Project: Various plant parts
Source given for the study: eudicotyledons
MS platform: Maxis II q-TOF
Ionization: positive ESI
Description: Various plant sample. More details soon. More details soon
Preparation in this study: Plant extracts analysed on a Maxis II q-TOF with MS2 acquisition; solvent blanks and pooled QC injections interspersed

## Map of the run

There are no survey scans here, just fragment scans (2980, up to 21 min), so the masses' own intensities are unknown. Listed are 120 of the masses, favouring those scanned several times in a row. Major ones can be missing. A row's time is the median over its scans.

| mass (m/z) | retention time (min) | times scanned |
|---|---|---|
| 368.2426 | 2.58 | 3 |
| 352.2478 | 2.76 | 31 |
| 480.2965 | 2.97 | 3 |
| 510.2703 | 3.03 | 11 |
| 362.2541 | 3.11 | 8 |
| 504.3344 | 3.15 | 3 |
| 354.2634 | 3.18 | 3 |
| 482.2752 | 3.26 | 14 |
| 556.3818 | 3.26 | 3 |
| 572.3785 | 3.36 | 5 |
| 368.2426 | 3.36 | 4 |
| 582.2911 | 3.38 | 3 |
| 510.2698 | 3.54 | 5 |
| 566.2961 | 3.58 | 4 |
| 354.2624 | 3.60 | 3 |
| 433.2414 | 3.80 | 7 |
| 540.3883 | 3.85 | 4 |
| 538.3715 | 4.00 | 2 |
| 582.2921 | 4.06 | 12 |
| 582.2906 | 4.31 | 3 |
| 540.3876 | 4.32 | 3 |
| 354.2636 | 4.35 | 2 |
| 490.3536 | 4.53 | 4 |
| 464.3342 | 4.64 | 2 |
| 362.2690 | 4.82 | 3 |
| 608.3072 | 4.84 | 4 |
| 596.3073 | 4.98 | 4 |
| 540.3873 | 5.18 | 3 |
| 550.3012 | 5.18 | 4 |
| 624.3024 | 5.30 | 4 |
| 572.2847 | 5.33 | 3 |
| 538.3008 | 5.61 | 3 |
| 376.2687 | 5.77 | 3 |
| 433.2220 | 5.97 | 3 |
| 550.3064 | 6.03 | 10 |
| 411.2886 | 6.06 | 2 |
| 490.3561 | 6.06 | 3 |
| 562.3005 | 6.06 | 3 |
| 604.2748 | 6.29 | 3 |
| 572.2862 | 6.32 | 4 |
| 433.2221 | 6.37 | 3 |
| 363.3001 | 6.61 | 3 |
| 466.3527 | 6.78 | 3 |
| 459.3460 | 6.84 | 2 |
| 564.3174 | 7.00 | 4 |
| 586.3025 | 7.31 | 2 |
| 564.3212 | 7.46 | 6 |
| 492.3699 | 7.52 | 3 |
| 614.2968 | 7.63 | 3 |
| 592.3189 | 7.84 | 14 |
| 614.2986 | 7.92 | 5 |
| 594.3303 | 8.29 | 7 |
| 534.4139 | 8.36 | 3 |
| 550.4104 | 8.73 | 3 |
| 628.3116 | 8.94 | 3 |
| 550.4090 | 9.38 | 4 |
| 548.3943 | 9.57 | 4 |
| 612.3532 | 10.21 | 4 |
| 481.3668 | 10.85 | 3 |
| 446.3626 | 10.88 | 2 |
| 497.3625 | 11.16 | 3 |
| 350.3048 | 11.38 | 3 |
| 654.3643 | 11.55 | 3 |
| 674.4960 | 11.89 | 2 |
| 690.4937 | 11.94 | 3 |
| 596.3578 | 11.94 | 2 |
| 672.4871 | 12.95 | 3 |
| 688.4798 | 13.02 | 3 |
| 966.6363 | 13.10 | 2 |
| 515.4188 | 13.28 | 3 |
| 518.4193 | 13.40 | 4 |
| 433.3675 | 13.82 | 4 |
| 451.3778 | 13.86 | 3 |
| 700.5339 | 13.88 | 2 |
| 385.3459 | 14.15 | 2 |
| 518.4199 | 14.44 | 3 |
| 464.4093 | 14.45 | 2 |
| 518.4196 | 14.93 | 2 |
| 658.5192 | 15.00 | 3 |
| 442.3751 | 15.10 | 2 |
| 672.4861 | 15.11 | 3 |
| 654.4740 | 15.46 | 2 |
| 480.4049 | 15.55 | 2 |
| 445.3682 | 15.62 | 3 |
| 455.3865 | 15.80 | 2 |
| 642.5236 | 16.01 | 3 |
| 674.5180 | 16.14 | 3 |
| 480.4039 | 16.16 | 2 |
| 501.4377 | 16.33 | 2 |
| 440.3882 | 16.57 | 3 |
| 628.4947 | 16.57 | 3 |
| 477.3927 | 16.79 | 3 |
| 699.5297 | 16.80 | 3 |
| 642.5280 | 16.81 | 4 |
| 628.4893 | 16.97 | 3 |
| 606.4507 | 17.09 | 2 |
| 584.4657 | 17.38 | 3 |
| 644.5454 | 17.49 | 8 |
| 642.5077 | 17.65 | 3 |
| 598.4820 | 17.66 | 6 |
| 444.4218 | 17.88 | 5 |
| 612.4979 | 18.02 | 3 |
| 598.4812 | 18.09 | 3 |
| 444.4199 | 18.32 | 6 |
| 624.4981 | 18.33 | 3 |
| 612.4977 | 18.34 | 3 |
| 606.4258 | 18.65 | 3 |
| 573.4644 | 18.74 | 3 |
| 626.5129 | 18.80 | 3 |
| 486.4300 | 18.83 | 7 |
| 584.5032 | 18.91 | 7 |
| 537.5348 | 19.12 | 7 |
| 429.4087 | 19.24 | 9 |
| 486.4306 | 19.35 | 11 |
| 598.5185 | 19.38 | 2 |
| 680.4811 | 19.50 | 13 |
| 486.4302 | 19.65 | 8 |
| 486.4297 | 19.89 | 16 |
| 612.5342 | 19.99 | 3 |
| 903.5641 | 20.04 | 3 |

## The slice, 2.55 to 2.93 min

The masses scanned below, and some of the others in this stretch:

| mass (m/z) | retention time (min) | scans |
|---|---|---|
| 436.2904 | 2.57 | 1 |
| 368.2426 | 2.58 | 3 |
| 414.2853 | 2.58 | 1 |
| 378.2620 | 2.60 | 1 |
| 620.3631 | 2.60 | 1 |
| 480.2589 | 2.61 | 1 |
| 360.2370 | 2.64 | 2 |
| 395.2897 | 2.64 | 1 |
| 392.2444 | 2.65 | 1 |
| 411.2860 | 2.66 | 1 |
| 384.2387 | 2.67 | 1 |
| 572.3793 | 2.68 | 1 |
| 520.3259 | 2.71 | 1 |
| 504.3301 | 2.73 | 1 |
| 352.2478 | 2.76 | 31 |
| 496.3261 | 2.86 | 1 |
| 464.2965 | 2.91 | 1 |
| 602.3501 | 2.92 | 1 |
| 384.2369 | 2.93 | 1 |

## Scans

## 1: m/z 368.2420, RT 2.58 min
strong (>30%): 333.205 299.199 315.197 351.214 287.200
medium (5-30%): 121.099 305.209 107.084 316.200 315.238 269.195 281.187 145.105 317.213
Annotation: Tentative composition C20H34NO5+. Confidence 0.87.

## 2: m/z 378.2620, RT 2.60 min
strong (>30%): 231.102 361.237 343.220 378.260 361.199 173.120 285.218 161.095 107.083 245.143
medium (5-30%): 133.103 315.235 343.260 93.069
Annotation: Tentative composition C22H36NO4+.

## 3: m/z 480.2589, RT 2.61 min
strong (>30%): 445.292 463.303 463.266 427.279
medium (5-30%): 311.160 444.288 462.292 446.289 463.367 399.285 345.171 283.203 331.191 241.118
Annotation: Ion formula C25H38NO8+; adduct and structure open. A better scan would help confirm this. Some main peaks are unassigned, so the spectrum may be mixed.

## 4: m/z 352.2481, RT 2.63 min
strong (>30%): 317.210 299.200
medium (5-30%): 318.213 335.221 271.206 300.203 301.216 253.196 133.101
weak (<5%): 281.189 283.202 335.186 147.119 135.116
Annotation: Ion C20H34NO4+, likely [M+NH4]+ of C20H30O4; structure open. Confidence 0.97.

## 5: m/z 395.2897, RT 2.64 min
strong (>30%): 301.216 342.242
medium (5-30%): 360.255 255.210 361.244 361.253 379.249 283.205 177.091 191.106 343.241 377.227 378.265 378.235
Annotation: Tentative composition C22H39N2O4+. Confidence 0.81.

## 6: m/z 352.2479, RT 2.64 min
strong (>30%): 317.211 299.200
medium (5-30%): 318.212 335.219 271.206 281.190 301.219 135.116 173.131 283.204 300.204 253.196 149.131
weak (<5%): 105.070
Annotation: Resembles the [M+NH4]+ spectrum of Isolactarorufin (CC1(C)CC2C(C1)C(C)(O)C13CC1(COC3=O)C2O, m/z 284.1856); the precursor differs by +C5H8. So [M+NH4]+ of C20H30O4. The link is tentative.

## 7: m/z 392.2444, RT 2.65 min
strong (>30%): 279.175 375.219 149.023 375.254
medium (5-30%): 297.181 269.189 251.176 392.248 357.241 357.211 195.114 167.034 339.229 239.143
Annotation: Ion C22H34NO5+, likely [M+NH4]+ of C22H30O5; structure open. Confidence 0.77.

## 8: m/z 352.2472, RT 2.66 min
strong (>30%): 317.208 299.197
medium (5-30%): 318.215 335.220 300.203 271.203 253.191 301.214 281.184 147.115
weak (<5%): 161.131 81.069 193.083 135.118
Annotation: Ion C20H34NO4+, likely [M+NH4]+ of C20H30O4; structure open. Confidence 0.97.

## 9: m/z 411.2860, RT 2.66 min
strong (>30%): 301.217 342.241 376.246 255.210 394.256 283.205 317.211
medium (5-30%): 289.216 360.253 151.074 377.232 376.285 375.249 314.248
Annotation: Tentative composition C22H39N2O5+. Another ion of the same compound would help confirm this. Confidence 0.77.

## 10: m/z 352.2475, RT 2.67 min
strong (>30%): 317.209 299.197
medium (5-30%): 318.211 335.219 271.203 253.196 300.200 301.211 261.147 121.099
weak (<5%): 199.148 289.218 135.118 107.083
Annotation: Ion C20H34NO4+, likely [M+NH4]+ of C20H30O4; structure open. Confidence 0.97.

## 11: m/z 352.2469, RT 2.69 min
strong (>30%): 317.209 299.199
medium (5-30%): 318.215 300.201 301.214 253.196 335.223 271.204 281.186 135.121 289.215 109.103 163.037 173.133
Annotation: Ion C20H34NO4+, likely [M+NH4]+ of C20H30O4; structure open. Confidence 0.96.

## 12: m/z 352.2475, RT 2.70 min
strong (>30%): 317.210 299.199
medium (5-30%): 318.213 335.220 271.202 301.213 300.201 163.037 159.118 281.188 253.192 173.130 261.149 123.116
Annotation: Ion C20H34NO4+, likely [M+NH4]+ of C20H30O4; structure open. Confidence 0.96.

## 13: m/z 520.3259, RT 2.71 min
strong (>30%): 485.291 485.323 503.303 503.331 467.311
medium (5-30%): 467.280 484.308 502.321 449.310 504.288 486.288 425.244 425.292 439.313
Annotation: Tentative composition C29H46NO7+. Confidence 0.54.

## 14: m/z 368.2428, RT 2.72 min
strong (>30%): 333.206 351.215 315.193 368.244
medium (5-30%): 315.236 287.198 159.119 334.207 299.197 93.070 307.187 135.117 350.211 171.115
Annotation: Ion formula C20H34NO5+; adduct and structure open. Confidence 0.99.

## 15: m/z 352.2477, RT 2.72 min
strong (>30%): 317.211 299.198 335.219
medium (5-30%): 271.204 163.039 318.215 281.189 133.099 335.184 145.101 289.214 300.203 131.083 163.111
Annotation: Ion C20H34NO4+, likely [M+NH4]+ of C20H30O4; structure open. Confidence 0.95.

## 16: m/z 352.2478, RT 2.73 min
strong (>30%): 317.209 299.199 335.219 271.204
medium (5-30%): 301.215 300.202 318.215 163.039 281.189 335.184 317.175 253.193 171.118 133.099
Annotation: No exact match. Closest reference: Isolactarorufin, CC1(C)CC2C(C1)C(C)(O)C13CC1(COC3=O)C2O ([M+NH4]+ 284.1856), shifted by +68.0626 (+C5H8). Ion C20H34NO4+, neutral C20H30O4. The formula is firmer than the structure.

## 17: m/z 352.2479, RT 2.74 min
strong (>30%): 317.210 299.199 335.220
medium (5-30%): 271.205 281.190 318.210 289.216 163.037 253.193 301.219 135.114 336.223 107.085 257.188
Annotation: Level 3: related to the [M+NH4]+ ion of Isolactarorufin, CC1(C)CC2C(C1)C(C)(O)C13CC1(COC3=O)C2O, with +C5H8 (+68.0626 Da). So [M+NH4]+ of C20H30O4. The link is tentative.

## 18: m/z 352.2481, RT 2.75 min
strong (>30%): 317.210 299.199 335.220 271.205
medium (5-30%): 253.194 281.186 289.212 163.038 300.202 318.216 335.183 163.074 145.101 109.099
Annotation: Level 3: related to the [M+NH4]+ ion of Isolactarorufin, CC1(C)CC2C(C1)C(C)(O)C13CC1(COC3=O)C2O, with +C5H8 (+68.0626 Da). Formula C20H30O4, [M+NH4]+. Treat the relationship as a lead only.

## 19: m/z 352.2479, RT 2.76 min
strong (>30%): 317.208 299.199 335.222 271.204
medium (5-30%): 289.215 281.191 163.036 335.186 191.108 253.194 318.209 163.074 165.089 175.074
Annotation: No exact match. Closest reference: Isolactarorufin, CC1(C)CC2C(C1)C(C)(O)C13CC1(COC3=O)C2O ([M+NH4]+ 284.1856), shifted by +68.0626 (+C5H8). Ion C20H34NO4+, neutral C20H30O4. The link is tentative.

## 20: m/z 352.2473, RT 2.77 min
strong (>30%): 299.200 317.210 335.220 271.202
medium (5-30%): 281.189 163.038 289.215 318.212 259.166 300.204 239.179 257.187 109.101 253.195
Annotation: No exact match. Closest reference: Isolactarorufin, CC1(C)CC2C(C1)C(C)(O)C13CC1(COC3=O)C2O ([M+NH4]+ 284.1856), shifted by +68.0626 (+C5H8). Ion C20H34NO4+, neutral C20H30O4. Treat the relationship as a lead only.

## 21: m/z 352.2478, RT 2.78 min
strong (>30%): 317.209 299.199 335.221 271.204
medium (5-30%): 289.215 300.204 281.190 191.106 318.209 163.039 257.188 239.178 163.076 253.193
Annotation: Level 3: related to the [M+NH4]+ ion of Isolactarorufin, CC1(C)CC2C(C1)C(C)(O)C13CC1(COC3=O)C2O, with +C5H8 (+68.0626 Da). So [M+NH4]+ of C20H30O4. The formula is firmer than the structure.

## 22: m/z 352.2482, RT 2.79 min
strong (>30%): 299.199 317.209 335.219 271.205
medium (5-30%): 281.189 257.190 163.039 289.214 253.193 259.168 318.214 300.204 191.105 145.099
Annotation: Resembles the [M+NH4]+ spectrum of Isolactarorufin (CC1(C)CC2C(C1)C(C)(O)C13CC1(COC3=O)C2O, m/z 284.1856); the precursor differs by +C5H8. Ion C20H34NO4+, neutral C20H30O4. The scaffold is a hypothesis.

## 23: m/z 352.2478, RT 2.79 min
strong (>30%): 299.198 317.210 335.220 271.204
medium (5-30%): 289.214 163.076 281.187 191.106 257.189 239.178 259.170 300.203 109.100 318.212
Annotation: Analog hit: Isolactarorufin | CC1(C)CC2C(C1)C(C)(O)C13CC1(COC3=O)C2O | [M+NH4]+ | delta +68.0626 | +C5H8. Formula C20H30O4, [M+NH4]+. The formula is firmer than the structure.

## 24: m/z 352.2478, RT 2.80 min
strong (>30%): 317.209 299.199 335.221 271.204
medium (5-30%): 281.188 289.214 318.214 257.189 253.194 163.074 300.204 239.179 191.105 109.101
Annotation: Level 3: related to the [M+NH4]+ ion of Isolactarorufin, CC1(C)CC2C(C1)C(C)(O)C13CC1(COC3=O)C2O, with +C5H8 (+68.0626 Da). That gives C20H30O4 ([M+NH4]+). The link is tentative.

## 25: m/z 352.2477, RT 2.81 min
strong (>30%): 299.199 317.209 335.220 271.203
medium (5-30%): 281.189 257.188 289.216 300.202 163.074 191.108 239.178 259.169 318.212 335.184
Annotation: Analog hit: Isolactarorufin | CC1(C)CC2C(C1)C(C)(O)C13CC1(COC3=O)C2O | [M+NH4]+ | delta +68.0626 | +C5H8. That gives C20H30O4 ([M+NH4]+). Treat the relationship as a lead only.

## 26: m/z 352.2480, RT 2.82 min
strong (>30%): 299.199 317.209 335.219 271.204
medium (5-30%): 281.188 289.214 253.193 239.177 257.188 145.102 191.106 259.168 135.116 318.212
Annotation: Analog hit: Isolactarorufin | CC1(C)CC2C(C1)C(C)(O)C13CC1(COC3=O)C2O | [M+NH4]+ | delta +68.0626 | +C5H8. Ion C20H34NO4+, neutral C20H30O4. Treat the relationship as a lead only.

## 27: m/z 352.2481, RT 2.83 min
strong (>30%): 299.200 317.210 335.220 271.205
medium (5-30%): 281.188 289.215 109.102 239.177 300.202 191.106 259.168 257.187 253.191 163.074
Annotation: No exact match. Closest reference: Isolactarorufin, CC1(C)CC2C(C1)C(C)(O)C13CC1(COC3=O)C2O ([M+NH4]+ 284.1856), shifted by +68.0626 (+C5H8). Formula C20H30O4, [M+NH4]+. The link is tentative.

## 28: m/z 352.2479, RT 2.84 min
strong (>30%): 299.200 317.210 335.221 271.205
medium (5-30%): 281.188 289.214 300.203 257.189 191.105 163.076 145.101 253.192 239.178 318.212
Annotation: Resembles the [M+NH4]+ spectrum of Isolactarorufin (CC1(C)CC2C(C1)C(C)(O)C13CC1(COC3=O)C2O, m/z 284.1856); the precursor differs by +C5H8. Formula C20H30O4, [M+NH4]+. The link is tentative.

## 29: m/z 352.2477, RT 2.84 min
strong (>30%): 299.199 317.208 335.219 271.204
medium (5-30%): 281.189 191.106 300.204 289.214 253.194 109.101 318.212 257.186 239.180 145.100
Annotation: Level 3: related to the [M+NH4]+ ion of Isolactarorufin, CC1(C)CC2C(C1)C(C)(O)C13CC1(COC3=O)C2O, with +C5H8 (+68.0626 Da). Formula C20H30O4, [M+NH4]+. The formula is firmer than the structure.

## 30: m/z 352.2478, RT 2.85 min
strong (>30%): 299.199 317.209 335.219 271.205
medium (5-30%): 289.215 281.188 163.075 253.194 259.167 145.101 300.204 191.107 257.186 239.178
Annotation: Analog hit: Isolactarorufin | CC1(C)CC2C(C1)C(C)(O)C13CC1(COC3=O)C2O | [M+NH4]+ | delta +68.0626 | +C5H8. Ion C20H34NO4+, neutral C20H30O4. The scaffold is a hypothesis.

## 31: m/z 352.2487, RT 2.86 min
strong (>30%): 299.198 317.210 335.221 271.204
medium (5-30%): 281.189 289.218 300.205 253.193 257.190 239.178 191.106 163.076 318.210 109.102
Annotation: Level 3: related to the [M+NH4]+ ion of Isolactarorufin, CC1(C)CC2C(C1)C(C)(O)C13CC1(COC3=O)C2O, with +C5H8 (+68.0626 Da). Ion C20H34NO4+, neutral C20H30O4. The formula is firmer than the structure.

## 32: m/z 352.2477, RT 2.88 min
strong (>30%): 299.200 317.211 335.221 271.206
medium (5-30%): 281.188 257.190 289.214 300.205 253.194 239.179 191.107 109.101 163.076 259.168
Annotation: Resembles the [M+NH4]+ spectrum of Isolactarorufin (CC1(C)CC2C(C1)C(C)(O)C13CC1(COC3=O)C2O, m/z 284.1856); the precursor differs by +C5H8. Ion C20H34NO4+, neutral C20H30O4. The link is tentative.

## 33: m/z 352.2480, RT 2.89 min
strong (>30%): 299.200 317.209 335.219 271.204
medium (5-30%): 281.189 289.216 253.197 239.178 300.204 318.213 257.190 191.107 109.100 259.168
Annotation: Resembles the [M+NH4]+ spectrum of Isolactarorufin (CC1(C)CC2C(C1)C(C)(O)C13CC1(COC3=O)C2O, m/z 284.1856); the precursor differs by +C5H8. Likely C20H30O4, observed as [M+NH4]+. The scaffold is a hypothesis.

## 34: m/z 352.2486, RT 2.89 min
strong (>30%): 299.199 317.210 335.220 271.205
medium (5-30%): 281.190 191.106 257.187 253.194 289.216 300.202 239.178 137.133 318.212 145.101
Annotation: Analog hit: Isolactarorufin | CC1(C)CC2C(C1)C(C)(O)C13CC1(COC3=O)C2O | [M+NH4]+ | delta +68.0626 | +C5H8. Ion C20H34NO4+, neutral C20H30O4. The link is tentative.

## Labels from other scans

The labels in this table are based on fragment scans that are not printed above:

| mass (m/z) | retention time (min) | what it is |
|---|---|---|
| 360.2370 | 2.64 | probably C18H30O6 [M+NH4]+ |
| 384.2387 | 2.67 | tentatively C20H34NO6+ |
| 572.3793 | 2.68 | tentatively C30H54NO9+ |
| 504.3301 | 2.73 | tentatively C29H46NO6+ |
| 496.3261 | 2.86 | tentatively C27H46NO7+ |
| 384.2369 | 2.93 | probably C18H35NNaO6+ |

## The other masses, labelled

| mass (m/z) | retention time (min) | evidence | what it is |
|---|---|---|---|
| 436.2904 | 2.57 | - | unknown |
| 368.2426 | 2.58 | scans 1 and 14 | tentatively C20H34NO5+ |
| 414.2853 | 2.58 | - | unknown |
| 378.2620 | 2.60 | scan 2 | tentatively C22H36NO4+ |
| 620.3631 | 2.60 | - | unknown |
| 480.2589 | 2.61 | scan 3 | probably C25H38NO8+ (the spectrum may be mixed) |
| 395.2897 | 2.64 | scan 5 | tentatively C22H39N2O4+ |
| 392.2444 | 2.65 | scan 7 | probably C22H30O5 [M+NH4]+ |
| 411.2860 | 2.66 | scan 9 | tentatively C22H39N2O5+ |
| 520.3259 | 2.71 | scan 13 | tentatively C29H46NO7+ |
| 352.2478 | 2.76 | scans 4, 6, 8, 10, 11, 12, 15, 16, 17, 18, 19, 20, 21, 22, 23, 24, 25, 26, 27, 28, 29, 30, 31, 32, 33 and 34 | probably C20H30O4 [M+NH4]+ |
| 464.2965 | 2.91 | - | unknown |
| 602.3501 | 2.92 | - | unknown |